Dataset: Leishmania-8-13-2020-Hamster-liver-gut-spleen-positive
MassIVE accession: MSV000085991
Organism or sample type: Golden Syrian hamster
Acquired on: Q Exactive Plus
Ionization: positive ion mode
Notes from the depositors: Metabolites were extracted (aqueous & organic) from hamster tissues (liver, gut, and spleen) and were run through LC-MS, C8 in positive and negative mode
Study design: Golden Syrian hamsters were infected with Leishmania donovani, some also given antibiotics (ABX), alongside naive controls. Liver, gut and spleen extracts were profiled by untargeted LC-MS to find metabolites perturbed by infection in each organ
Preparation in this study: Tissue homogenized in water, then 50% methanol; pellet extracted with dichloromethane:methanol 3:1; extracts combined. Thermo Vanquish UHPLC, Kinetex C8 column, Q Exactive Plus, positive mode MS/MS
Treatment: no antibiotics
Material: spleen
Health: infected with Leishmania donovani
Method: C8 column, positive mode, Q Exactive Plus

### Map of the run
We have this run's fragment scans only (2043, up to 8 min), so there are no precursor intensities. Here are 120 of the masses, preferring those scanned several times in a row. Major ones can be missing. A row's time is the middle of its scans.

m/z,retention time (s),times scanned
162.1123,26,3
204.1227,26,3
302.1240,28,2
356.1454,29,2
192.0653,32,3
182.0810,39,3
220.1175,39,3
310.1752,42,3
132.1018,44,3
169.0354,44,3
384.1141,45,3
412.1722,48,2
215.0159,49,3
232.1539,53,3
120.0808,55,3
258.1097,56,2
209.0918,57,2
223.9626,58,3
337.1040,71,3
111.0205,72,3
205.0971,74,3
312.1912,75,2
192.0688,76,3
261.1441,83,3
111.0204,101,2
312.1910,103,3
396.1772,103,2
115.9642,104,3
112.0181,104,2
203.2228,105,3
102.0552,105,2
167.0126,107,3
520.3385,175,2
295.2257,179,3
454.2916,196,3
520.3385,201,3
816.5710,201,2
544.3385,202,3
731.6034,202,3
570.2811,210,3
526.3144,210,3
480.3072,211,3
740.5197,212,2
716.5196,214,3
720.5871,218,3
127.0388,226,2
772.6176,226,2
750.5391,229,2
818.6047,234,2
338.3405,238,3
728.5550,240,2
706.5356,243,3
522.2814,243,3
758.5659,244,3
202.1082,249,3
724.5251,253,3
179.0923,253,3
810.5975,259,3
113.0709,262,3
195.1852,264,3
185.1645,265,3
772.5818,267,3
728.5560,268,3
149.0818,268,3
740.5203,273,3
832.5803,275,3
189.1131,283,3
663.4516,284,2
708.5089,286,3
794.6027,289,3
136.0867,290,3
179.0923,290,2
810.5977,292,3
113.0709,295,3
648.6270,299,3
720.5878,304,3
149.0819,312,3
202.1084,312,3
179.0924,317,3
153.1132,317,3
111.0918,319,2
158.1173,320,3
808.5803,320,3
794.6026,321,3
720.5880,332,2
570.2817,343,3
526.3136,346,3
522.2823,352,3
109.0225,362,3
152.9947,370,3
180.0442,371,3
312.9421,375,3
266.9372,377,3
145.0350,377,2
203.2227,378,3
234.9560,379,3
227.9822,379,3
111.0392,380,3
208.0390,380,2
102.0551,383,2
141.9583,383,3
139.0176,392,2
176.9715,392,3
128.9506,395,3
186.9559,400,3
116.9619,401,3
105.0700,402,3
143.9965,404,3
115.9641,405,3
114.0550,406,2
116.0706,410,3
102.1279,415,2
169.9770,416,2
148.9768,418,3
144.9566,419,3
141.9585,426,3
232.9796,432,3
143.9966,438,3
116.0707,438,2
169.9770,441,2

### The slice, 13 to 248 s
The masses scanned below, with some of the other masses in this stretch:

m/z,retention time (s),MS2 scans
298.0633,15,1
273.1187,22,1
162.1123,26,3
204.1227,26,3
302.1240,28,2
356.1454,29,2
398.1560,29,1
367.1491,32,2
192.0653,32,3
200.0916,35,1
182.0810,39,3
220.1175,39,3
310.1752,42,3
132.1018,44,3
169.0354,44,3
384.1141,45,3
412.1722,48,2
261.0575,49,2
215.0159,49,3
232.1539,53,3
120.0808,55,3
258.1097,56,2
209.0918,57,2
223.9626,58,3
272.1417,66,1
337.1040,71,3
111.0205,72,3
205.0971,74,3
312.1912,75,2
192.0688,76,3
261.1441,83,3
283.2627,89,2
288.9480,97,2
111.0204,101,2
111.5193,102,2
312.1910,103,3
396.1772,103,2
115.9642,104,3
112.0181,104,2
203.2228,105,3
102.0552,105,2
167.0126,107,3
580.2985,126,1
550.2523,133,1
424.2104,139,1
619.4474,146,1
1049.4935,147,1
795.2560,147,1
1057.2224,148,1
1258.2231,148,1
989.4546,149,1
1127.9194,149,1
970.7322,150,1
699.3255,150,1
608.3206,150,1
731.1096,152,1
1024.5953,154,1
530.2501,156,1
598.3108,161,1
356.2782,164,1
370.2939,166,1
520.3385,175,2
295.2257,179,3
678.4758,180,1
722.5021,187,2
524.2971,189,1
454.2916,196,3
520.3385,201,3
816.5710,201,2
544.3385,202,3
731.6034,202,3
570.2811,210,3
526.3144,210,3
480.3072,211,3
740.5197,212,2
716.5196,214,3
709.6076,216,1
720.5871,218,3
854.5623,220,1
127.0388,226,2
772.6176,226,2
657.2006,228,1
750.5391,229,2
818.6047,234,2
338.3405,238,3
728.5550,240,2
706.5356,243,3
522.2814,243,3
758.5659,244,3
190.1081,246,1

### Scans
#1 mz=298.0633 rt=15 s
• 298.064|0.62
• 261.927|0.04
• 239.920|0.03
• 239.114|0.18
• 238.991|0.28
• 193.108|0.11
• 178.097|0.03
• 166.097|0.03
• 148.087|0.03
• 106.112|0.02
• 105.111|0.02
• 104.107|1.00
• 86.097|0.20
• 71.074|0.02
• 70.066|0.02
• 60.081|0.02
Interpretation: Precursor loses C3H9N to 238.991. By mass alone: 86.097 C5H12N+.

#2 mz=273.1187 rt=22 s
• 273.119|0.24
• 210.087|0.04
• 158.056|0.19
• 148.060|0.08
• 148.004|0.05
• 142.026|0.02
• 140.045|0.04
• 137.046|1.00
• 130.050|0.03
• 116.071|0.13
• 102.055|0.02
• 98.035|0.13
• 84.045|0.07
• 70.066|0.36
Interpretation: By mass alone: 116.071 C5H10NO2+, 84.045 C4H6NO+, 70.066 C4H8N+.

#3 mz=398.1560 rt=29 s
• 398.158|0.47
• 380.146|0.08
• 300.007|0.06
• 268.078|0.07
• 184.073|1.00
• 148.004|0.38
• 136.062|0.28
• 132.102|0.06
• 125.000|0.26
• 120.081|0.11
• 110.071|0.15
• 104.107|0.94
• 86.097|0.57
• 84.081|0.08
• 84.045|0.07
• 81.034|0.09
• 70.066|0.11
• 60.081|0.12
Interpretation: By mass alone: 120.081 C8H10N+, 110.071 C5H8N3+, 104.107 C5H14NO+, 86.097 C5H12N+, 84.081 C5H10N+, 84.045 C4H6NO+, 81.034 C5H5O+, 70.066 C4H8N+, 60.081 C3H10N+. Ranked ion formulas (unconfirmed): C18H20N7O4+ 0.15.

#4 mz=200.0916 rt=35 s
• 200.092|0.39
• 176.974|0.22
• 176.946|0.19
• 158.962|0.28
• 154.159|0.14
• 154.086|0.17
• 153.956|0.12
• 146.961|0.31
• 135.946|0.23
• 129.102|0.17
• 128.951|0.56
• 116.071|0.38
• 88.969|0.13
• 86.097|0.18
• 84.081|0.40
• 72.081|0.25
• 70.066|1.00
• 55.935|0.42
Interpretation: Composition C9H14NO4+; not identified further.

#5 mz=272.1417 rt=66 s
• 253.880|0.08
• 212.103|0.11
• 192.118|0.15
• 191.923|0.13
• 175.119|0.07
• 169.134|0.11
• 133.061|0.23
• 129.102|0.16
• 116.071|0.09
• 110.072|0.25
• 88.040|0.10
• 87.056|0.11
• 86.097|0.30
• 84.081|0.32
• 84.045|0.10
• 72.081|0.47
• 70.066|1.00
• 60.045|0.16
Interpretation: By mass alone: 116.071 C5H10NO2+, 88.040 C3H6NO2+, 87.056 C3H7N2O+, 86.097 C5H12N+, 84.081 C5H10N+, 84.045 C4H6NO+, 72.081 C4H10N+, 70.066 C4H8N+, 60.045 C2H6NO+. Ranked ion formulas (unconfirmed): C12H22N3O2S+ 0.31.

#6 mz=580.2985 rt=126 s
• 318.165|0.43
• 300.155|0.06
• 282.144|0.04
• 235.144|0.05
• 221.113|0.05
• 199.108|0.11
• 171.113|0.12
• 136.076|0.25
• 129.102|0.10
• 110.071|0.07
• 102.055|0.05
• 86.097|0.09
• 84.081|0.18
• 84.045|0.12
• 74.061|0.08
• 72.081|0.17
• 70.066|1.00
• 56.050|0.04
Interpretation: Tentative composition C28H48NNaO8P+. This spectrum alone may not be enough to confirm it. (p = 0.55).
Annotated peaks: 136.076 C8H10NO+ | 102.055 C4H8NO2+ | 86.097 C5H12N+ | 84.081 C5H10N+ | 84.045 C4H6NO+ | 74.061 C3H8NO+ | 72.081 C4H10N+ | 70.066 C4H8N+

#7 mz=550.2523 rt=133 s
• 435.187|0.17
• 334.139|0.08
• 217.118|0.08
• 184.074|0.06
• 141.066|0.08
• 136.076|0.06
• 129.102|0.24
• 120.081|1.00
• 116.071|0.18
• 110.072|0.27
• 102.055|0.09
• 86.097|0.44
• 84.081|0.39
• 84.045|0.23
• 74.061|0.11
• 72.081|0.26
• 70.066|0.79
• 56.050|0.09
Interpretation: By mass alone: 141.066 C6H9N2O2+, 120.081 C8H10N+, 116.071 C5H10NO2+, 102.055 C4H8NO2+, 86.097 C5H12N+, 84.081 C5H10N+, 84.045 C4H6NO+, 74.061 C3H8NO+, 72.081 C4H10N+, 70.066 C4H8N+, 56.050 C3H6N+.

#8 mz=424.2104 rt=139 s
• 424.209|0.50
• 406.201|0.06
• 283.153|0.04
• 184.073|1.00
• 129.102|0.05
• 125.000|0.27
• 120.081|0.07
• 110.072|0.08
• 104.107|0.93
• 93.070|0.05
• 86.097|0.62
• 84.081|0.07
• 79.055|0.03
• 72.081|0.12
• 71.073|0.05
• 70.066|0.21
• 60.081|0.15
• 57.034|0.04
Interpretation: Likely formula C18H34NO8P ([M+H]+, ion C18H35NO8P+). (p = 0.88). Likely class: Glycerophospholipids.
Annotated peaks: 424.209 precursor | 406.201 C18H33NO7P+ | 184.073 C5H15NO4P+ | 125.000 C2H6O4P+ | 120.081 C8H10N+ | 104.107 C5H14NO+ | 93.070 C7H9+ | 86.097 C5H12N+ | 84.081 C5H10N+ | 72.081 C4H10N+ | 70.066 C4H8N+ | 60.081 C3H10N+

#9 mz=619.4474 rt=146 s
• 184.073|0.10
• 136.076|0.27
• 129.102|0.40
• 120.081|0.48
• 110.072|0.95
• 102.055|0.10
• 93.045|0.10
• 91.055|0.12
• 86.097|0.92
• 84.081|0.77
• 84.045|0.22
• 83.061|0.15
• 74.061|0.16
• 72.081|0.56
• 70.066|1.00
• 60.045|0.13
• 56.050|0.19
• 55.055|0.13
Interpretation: By mass alone: 120.081 C8H10N+, 110.072 C5H8N3+, 102.055 C4H8NO2+, 93.045 C5H5N2+, 91.055 C7H7+, 86.097 C5H12N+, 84.081 C5H10N+, 84.045 C4H6NO+, 83.061 C4H7N2+, 74.061 C3H8NO+, 72.081 C4H10N+, 70.066 C4H8N+, 60.045 C2H6NO+, 56.050 C3H6N+, 55.055 C4H7+.

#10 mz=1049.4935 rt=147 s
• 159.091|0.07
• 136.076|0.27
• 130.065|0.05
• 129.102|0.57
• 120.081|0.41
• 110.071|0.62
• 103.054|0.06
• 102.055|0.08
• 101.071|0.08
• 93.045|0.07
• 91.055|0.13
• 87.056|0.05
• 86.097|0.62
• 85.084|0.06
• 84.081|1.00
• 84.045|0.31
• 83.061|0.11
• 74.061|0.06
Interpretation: By mass alone: 159.091 C10H11N2+, 130.065 C9H8N+, 120.081 C8H10N+, 110.071 C5H8N3+, 103.054 C8H7+, 102.055 C4H8NO2+, 101.071 C4H9N2O+, 93.045 C5H5N2+, 91.055 C7H7+, 87.056 C3H7N2O+, 86.097 C5H12N+, 84.081 C5H10N+, 84.045 C4H6NO+, 83.061 C4H7N2+, 74.061 C3H8NO+.

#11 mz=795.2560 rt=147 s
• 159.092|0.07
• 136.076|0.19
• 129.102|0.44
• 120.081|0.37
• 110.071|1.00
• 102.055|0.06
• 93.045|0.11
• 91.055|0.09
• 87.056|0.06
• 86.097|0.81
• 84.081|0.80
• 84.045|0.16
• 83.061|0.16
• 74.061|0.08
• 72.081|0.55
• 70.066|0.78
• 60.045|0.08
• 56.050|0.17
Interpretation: By mass alone: 159.092 C10H11N2+, 120.081 C8H10N+, 110.071 C5H8N3+, 102.055 C4H8NO2+, 93.045 C5H5N2+, 91.055 C7H7+, 87.056 C3H7N2O+, 86.097 C5H12N+, 84.081 C5H10N+, 84.045 C4H6NO+, 83.061 C4H7N2+, 74.061 C3H8NO+, 72.081 C4H10N+, 70.066 C4H8N+, 60.045 C2H6NO+, 56.050 C3H6N+.

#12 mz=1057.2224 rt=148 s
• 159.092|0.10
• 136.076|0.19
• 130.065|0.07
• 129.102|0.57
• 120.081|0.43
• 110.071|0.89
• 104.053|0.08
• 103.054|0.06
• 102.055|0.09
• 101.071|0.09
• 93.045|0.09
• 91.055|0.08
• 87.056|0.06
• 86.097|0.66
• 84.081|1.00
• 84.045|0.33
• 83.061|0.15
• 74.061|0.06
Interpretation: By mass alone: 159.092 C10H11N2+, 130.065 C9H8N+, 120.081 C8H10N+, 110.071 C5H8N3+, 103.054 C8H7+, 102.055 C4H8NO2+, 101.071 C4H9N2O+, 93.045 C5H5N2+, 91.055 C7H7+, 87.056 C3H7N2O+, 86.097 C5H12N+, 84.081 C5H10N+, 84.045 C4H6NO+, 83.061 C4H7N2+, 74.061 C3H8NO+.

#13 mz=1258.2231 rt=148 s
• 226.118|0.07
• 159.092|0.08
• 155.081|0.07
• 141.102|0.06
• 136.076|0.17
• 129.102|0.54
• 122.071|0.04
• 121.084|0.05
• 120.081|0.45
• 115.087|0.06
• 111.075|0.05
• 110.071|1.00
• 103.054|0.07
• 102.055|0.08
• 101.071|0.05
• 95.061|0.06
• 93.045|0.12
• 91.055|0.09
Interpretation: By mass alone: 159.092 C10H11N2+, 120.081 C8H10N+, 115.087 C5H11N2O+, 110.071 C5H8N3+, 103.054 C8H7+, 102.055 C4H8NO2+, 101.071 C4H9N2O+, 95.061 C5H7N2+, 93.045 C5H5N2+, 91.055 C7H7+.

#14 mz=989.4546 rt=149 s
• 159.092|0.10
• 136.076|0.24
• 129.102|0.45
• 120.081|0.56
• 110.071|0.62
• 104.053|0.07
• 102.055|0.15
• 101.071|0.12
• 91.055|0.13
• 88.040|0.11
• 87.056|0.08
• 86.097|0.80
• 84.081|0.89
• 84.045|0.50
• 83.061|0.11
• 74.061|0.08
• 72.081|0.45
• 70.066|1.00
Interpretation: By mass alone: 159.092 C10H11N2+, 120.081 C8H10N+, 110.071 C5H8N3+, 102.055 C4H8NO2+, 101.071 C4H9N2O+, 91.055 C7H7+, 88.040 C3H6NO2+, 87.056 C3H7N2O+, 86.097 C5H12N+, 84.081 C5H10N+, 84.045 C4H6NO+, 83.061 C4H7N2+, 74.061 C3H8NO+, 72.081 C4H10N+, 70.066 C4H8N+.

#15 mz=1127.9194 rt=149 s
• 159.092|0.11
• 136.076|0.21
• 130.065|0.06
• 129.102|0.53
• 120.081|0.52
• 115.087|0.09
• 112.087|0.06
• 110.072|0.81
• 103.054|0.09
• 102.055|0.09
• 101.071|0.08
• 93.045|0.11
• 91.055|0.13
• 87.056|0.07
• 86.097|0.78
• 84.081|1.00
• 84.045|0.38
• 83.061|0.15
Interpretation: By mass alone: 159.092 C10H11N2+, 130.065 C9H8N+, 120.081 C8H10N+, 115.087 C5H11N2O+, 112.087 C5H10N3+, 110.072 C5H8N3+, 103.054 C8H7+, 102.055 C4H8NO2+, 101.071 C4H9N2O+, 93.045 C5H5N2+, 91.055 C7H7+, 87.056 C3H7N2O+, 86.097 C5H12N+, 84.081 C5H10N+, 84.045 C4H6NO+, 83.061 C4H7N2+.

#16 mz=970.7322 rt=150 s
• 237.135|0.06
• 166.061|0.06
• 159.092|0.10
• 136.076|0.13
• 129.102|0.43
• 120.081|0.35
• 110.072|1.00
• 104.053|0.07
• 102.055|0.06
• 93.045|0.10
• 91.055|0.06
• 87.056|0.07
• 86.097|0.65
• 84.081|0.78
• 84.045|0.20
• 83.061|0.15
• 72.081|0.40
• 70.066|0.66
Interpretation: By mass alone: 159.092 C10H11N2+, 120.081 C8H10N+, 110.072 C5H8N3+, 102.055 C4H8NO2+, 93.045 C5H5N2+, 91.055 C7H7+, 87.056 C3H7N2O+, 86.097 C5H12N+, 84.081 C5H10N+, 84.045 C4H6NO+, 83.061 C4H7N2+, 72.081 C4H10N+, 70.066 C4H8N+.

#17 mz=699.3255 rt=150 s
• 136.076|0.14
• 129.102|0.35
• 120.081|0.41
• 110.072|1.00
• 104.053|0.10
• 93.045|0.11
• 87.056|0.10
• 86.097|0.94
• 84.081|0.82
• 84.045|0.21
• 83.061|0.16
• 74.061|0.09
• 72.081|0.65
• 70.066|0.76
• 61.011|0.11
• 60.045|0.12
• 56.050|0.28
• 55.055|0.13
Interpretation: By mass alone: 120.081 C8H10N+, 110.072 C5H8N3+, 93.045 C5H5N2+, 87.056 C3H7N2O+, 86.097 C5H12N+, 84.081 C5H10N+, 84.045 C4H6NO+, 83.061 C4H7N2+, 74.061 C3H8NO+, 72.081 C4H10N+, 70.066 C4H8N+, 60.045 C2H6NO+, 56.050 C3H6N+, 55.055 C4H7+.

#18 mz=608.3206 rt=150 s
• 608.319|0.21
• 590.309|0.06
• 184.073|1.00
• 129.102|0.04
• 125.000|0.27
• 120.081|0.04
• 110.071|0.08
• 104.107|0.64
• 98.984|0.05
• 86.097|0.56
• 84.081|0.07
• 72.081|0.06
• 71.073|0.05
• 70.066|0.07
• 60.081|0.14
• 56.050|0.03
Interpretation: By mass alone: 110.071 C5H8N3+, 104.107 C5H14NO+, 86.097 C5H12N+, 84.081 C5H10N+, 72.081 C4H10N+, 70.066 C4H8N+, 60.081 C3H10N+.

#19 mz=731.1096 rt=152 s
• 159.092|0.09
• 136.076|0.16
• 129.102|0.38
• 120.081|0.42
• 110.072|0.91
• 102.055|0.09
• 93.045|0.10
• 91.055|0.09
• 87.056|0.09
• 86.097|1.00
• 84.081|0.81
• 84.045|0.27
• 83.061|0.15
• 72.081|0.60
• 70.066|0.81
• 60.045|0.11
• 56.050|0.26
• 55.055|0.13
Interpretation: By mass alone: 159.092 C10H11N2+, 120.081 C8H10N+, 110.072 C5H8N3+, 102.055 C4H8NO2+, 93.045 C5H5N2+, 91.055 C7H7+, 87.056 C3H7N2O+, 86.097 C5H12N+, 84.081 C5H10N+, 84.045 C4H6NO+, 83.061 C4H7N2+, 72.081 C4H10N+, 70.066 C4H8N+, 60.045 C2H6NO+, 56.050 C3H6N+, 55.055 C4H7+.

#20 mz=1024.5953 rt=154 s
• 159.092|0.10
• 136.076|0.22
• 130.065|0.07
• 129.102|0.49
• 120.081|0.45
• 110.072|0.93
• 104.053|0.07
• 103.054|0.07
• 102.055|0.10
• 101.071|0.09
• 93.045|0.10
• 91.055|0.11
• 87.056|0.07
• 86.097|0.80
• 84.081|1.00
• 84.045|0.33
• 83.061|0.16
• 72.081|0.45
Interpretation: By mass alone: 159.092 C10H11N2+, 130.065 C9H8N+, 120.081 C8H10N+, 110.072 C5H8N3+, 103.054 C8H7+, 102.055 C4H8NO2+, 101.071 C4H9N2O+, 93.045 C5H5N2+, 91.055 C7H7+, 87.056 C3H7N2O+, 86.097 C5H12N+, 84.081 C5H10N+, 84.045 C4H6NO+, 83.061 C4H7N2+, 72.081 C4H10N+.

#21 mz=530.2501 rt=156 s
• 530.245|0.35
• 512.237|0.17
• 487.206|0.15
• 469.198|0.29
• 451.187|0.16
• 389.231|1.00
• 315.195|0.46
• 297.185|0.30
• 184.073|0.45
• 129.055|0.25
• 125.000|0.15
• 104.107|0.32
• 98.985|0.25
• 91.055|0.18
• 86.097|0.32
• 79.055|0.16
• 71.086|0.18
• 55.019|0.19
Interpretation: Tentative composition C25H41NO9P+. This ion alone may not settle the call. (p = 0.58).
Annotated peaks: 469.198 C23H34O8P+ | 451.187 C23H32O7P+ | 297.185 C20H25O2+ | 184.073 C5H15NO4P+ | 129.055 C6H9O3+ | 125.000 C2H6O4P+ | 104.107 C5H14NO+ | 98.985 H4O4P+ | 91.055 C7H7+ | 86.097 C5H12N+ | 79.055 C6H7+ | 71.086 C5H11+ | 55.019 C3H3O+

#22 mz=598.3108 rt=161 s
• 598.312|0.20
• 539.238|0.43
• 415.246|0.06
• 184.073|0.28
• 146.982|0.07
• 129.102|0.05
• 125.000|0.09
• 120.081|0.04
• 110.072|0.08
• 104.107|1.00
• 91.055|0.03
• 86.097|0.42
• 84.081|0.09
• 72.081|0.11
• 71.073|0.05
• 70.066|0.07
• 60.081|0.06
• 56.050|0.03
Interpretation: Tentative composition C28H50NNaO9P+. (p = 0.59). Likely class: Glycerophospholipids.
Annotated peaks: 598.312 precursor | 539.238 C25H41NaO9P+ | 146.982 C2H5NaO4P+ | 104.107 C5H14NO+ | 86.097 C5H12N+ | 84.081 C5H10N+ | 72.081 C4H10N+ | 70.066 C4H8N+ | 60.081 C3H10N+

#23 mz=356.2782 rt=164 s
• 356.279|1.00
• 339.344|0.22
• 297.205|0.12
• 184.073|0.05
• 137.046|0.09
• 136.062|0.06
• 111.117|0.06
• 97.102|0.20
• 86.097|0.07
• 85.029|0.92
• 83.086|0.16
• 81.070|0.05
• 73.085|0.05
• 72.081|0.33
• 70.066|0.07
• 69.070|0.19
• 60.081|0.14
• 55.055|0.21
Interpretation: Fragments are those of a acylcarnitine. Mass fits CAR 13:1, C20H37NO4, as [M+H]+. Double-bond position and branching are not determined.
Annotated peaks: 356.279 precursor | 297.205 C17H29O4+ | 111.117 C8H15+ | 97.102 C7H13+ | 86.097 C5H12N+ | 85.029 C4H5O2+ | 83.086 C6H11+ | 81.070 C6H9+ | 72.081 C4H10N+ | 70.066 C4H8N+ | 69.070 C5H9+ | 60.081 C3H10N+ | 55.055 C4H7+

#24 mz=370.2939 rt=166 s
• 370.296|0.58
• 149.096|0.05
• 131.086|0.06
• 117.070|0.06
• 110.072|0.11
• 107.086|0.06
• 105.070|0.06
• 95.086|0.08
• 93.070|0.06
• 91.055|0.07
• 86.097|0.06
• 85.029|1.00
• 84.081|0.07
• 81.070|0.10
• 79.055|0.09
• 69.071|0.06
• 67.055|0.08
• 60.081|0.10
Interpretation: acylcarnitine; CAR 14:1; C21H39NO4; [M+H]+. The chain is known only by its carbons and double bonds.
Annotated peaks: 370.296 precursor | 149.096 C10H13O+ | 131.086 C10H11+ | 117.070 C9H9+ | 107.086 C8H11+ | 105.070 C8H9+ | 95.086 C7H11+ | 93.070 C7H9+ | 91.055 C7H7+ | 86.097 C5H12N+ | 85.029 C4H5O2+ | 84.081 C5H10N+ | 81.070 C6H9+ | 79.055 C6H7+ | 69.071 C5H9+ | 67.055 C5H7+ | 60.081 C3H10N+

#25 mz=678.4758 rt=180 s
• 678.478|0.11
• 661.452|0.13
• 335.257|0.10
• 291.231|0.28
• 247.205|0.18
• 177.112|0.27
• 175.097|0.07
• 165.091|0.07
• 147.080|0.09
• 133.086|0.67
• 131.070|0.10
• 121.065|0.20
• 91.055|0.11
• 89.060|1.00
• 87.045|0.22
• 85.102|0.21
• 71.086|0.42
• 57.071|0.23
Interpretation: Tentatively CCCCCCCCCc1ccc(OCCOCCOCCOCCOCCOCCOCCOCCOCCOCCO)cc1 or a related isomer (C35H64O11, [M+NH4]+). (p = 0.52).
Structure candidates for C35H64O11 [M+NH4]+, most likely first: CCCCCCCCCc1ccc(OCCOCCOCCOCCOCCOCCOCCOCCOCCOCCO)cc1 0.17 | CCCCCCC(C)(C)c1ccc(OCCOCCOCCOCCOCCOCCOCCOCCOCCOCCO)cc1 0.14 | CC(C)CC(C)CC(C)c1ccc(OCCOCCOCCOCCOCCOCCOCCOCCOCCOCCO)cc1 0.06 | none of these 0.63
Annotated peaks: 678.478 precursor | 661.452 C35H65O11+ | 335.257 C21H35O3+ | 291.231 C19H31O2+ | 247.205 C17H27O+ | 177.112 C8H17O4+ | 175.097 C8H15O4+ | 165.091 C10H13O2+ | 147.080 C10H11O+ | 133.086 C6H13O3+ | 131.070 C6H11O3+ | 121.065 C8H9O+ | 91.055 C7H7+ | 89.060 C4H9O2+ | 87.045 C4H7O2+ | 85.102 C6H13+ | 71.086 C5H11+ | 57.071 C4H9+

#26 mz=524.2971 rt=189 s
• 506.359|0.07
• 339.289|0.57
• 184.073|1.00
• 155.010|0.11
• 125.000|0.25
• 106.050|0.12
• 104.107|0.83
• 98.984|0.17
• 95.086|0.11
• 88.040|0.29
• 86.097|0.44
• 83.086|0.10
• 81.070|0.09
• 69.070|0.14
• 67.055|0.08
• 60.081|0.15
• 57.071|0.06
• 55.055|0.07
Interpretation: Likely the lipid LPS 18:1 (C24H46NO9P, [M+H]+). This scan alone may not settle the call. (p = 0.82).
Annotated peaks: 339.289 C21H39O3+ | 184.073 C5H15NO4P+ | 155.010 C3H8O5P+ | 125.000 C2H6O4P+ | 106.050 C3H8NO3+ | 104.107 C5H14NO+ | 98.984 H4O4P+ | 95.086 C7H11+ | 88.040 C3H6NO2+ | 86.097 C5H12N+ | 83.086 C6H11+ | 81.070 C6H9+ | 69.070 C5H9+ | 67.055 C5H7+ | 60.081 C3H10N+ | 57.071 C4H9+ | 55.055 C4H7+

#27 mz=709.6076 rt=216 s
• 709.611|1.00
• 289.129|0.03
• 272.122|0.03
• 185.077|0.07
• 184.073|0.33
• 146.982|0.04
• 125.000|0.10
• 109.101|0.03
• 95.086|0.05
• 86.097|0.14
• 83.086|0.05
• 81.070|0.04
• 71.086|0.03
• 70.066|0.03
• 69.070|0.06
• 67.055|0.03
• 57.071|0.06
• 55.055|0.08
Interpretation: By mass alone: 109.101 C8H13+, 95.086 C7H11+, 86.097 C5H12N+, 83.086 C6H11+, 81.070 C6H9+, 71.086 C5H11+, 70.066 C4H8N+, 69.070 C5H9+, 67.055 C5H7+, 57.071 C4H9+, 55.055 C4H7+.

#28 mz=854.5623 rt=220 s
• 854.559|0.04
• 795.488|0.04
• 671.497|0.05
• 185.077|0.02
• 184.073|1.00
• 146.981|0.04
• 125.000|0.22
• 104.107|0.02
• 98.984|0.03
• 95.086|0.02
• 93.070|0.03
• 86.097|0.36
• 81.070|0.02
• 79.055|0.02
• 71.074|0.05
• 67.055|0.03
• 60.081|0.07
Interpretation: Likely the lipid PC 42:10 (C50H80NO8P, [M+H]+). This scan alone may not settle the call. (p = 0.81).
Annotated peaks: 184.073 C5H15NO4P+ | 125.000 C2H6O4P+ | 86.097 C5H12N+ | 60.081 C3H10N+

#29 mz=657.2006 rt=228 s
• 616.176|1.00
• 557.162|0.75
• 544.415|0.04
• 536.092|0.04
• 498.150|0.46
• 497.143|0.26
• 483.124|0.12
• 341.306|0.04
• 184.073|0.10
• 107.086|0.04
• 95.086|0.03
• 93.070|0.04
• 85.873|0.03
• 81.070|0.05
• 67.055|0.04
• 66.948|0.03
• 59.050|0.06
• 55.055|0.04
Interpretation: By mass alone: 59.050 C3H7O+. Ranked ion formulas (unconfirmed): C42H29N2O6+ 0.09.

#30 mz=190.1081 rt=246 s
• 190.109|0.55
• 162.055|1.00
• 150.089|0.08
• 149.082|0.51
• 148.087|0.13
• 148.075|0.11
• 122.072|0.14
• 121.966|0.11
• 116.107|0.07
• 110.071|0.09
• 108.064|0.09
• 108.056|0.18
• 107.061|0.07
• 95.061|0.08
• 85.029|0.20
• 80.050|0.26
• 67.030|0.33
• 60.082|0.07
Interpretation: Composition C9H12N5+; not identified further. (p = 0.95).
Annotated peaks: 190.109 precursor | 149.082 C7H9N4+ | 148.087 C8H10N3+ | 148.075 C7H8N4+• | 122.072 C6H8N3+ | 110.071 C5H8N3+ | 108.056 C5H6N3+ | 107.061 C6H7N2+ | 95.061 C5H7N2+ | 80.050 C5H6N+ | 67.030 C3H3N2+

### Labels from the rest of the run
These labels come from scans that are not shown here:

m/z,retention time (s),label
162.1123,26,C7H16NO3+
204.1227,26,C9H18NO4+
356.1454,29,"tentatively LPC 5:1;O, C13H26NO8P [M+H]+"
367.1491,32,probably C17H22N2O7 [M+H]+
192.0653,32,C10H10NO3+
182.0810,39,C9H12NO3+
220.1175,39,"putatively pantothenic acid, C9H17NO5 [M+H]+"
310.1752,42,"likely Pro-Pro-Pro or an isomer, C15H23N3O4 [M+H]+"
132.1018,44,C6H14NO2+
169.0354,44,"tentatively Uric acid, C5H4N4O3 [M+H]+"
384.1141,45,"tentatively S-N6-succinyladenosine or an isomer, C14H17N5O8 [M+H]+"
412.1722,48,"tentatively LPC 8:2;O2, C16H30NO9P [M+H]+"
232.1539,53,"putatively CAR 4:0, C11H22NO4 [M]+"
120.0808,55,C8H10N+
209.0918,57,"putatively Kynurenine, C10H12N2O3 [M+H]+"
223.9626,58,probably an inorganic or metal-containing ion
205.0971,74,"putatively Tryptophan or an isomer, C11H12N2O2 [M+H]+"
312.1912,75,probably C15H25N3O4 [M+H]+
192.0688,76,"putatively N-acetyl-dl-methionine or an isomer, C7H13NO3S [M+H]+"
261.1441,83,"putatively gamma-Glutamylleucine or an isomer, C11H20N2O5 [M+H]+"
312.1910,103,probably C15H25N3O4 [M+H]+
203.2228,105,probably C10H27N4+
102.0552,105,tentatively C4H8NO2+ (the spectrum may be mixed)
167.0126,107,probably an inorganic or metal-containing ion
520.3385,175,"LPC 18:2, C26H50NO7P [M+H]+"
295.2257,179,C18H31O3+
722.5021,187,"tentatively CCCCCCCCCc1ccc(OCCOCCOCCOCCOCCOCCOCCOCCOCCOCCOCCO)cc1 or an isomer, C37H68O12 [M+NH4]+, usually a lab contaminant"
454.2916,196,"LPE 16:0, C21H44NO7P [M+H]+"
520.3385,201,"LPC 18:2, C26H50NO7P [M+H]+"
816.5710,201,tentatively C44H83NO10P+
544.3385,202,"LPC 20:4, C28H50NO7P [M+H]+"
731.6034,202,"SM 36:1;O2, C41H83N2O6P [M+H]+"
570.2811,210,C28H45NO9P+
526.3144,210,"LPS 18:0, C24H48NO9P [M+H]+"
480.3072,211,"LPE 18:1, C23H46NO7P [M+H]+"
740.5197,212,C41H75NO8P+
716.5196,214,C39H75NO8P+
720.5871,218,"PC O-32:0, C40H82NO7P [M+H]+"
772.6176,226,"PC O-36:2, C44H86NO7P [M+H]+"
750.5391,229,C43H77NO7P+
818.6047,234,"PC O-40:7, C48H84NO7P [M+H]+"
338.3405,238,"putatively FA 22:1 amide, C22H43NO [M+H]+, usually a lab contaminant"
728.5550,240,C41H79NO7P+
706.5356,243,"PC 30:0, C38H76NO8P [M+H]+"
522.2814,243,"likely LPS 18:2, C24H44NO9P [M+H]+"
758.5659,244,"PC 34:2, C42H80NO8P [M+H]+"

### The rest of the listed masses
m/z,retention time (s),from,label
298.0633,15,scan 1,unassigned
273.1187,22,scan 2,unassigned
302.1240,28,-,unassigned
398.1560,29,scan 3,unassigned
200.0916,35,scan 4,probably C9H14NO4+
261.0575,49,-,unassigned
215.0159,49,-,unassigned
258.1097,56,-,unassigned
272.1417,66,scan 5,unassigned
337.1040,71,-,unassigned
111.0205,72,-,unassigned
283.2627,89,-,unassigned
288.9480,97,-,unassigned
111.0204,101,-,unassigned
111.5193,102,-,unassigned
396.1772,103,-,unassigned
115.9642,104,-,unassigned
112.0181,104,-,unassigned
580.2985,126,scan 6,tentatively C28H48NNaO8P+
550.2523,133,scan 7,unassigned
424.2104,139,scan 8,probably C18H34NO8P [M+H]+
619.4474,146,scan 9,unassigned
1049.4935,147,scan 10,unassigned
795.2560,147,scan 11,unassigned
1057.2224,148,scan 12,unassigned
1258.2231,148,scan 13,unassigned
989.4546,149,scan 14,unassigned
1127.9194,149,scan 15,unassigned
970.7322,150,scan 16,unassigned
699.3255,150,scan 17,unassigned
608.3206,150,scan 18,unassigned
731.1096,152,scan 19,unassigned
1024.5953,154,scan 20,unassigned
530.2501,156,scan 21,tentatively C25H41NO9P+
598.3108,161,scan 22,tentatively C28H50NNaO9P+
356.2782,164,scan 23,"CAR 13:1, C20H37NO4 [M+H]+"
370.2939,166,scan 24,"CAR 14:1, C21H39NO4 [M+H]+"
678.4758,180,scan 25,"tentatively CCCCCCCCCc1ccc(OCCOCCOCCOCCOCCOCCOCCOCCOCCOCCO)cc1 or an isomer, C35H64O11 [M+NH4]+, usually a lab contaminant"
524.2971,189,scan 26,"likely LPS 18:1, C24H46NO9P [M+H]+"
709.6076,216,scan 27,unassigned
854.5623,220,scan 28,"likely PC 42:10, C50H80NO8P [M+H]+"
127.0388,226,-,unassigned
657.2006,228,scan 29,unassigned
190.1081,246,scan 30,C9H12N5+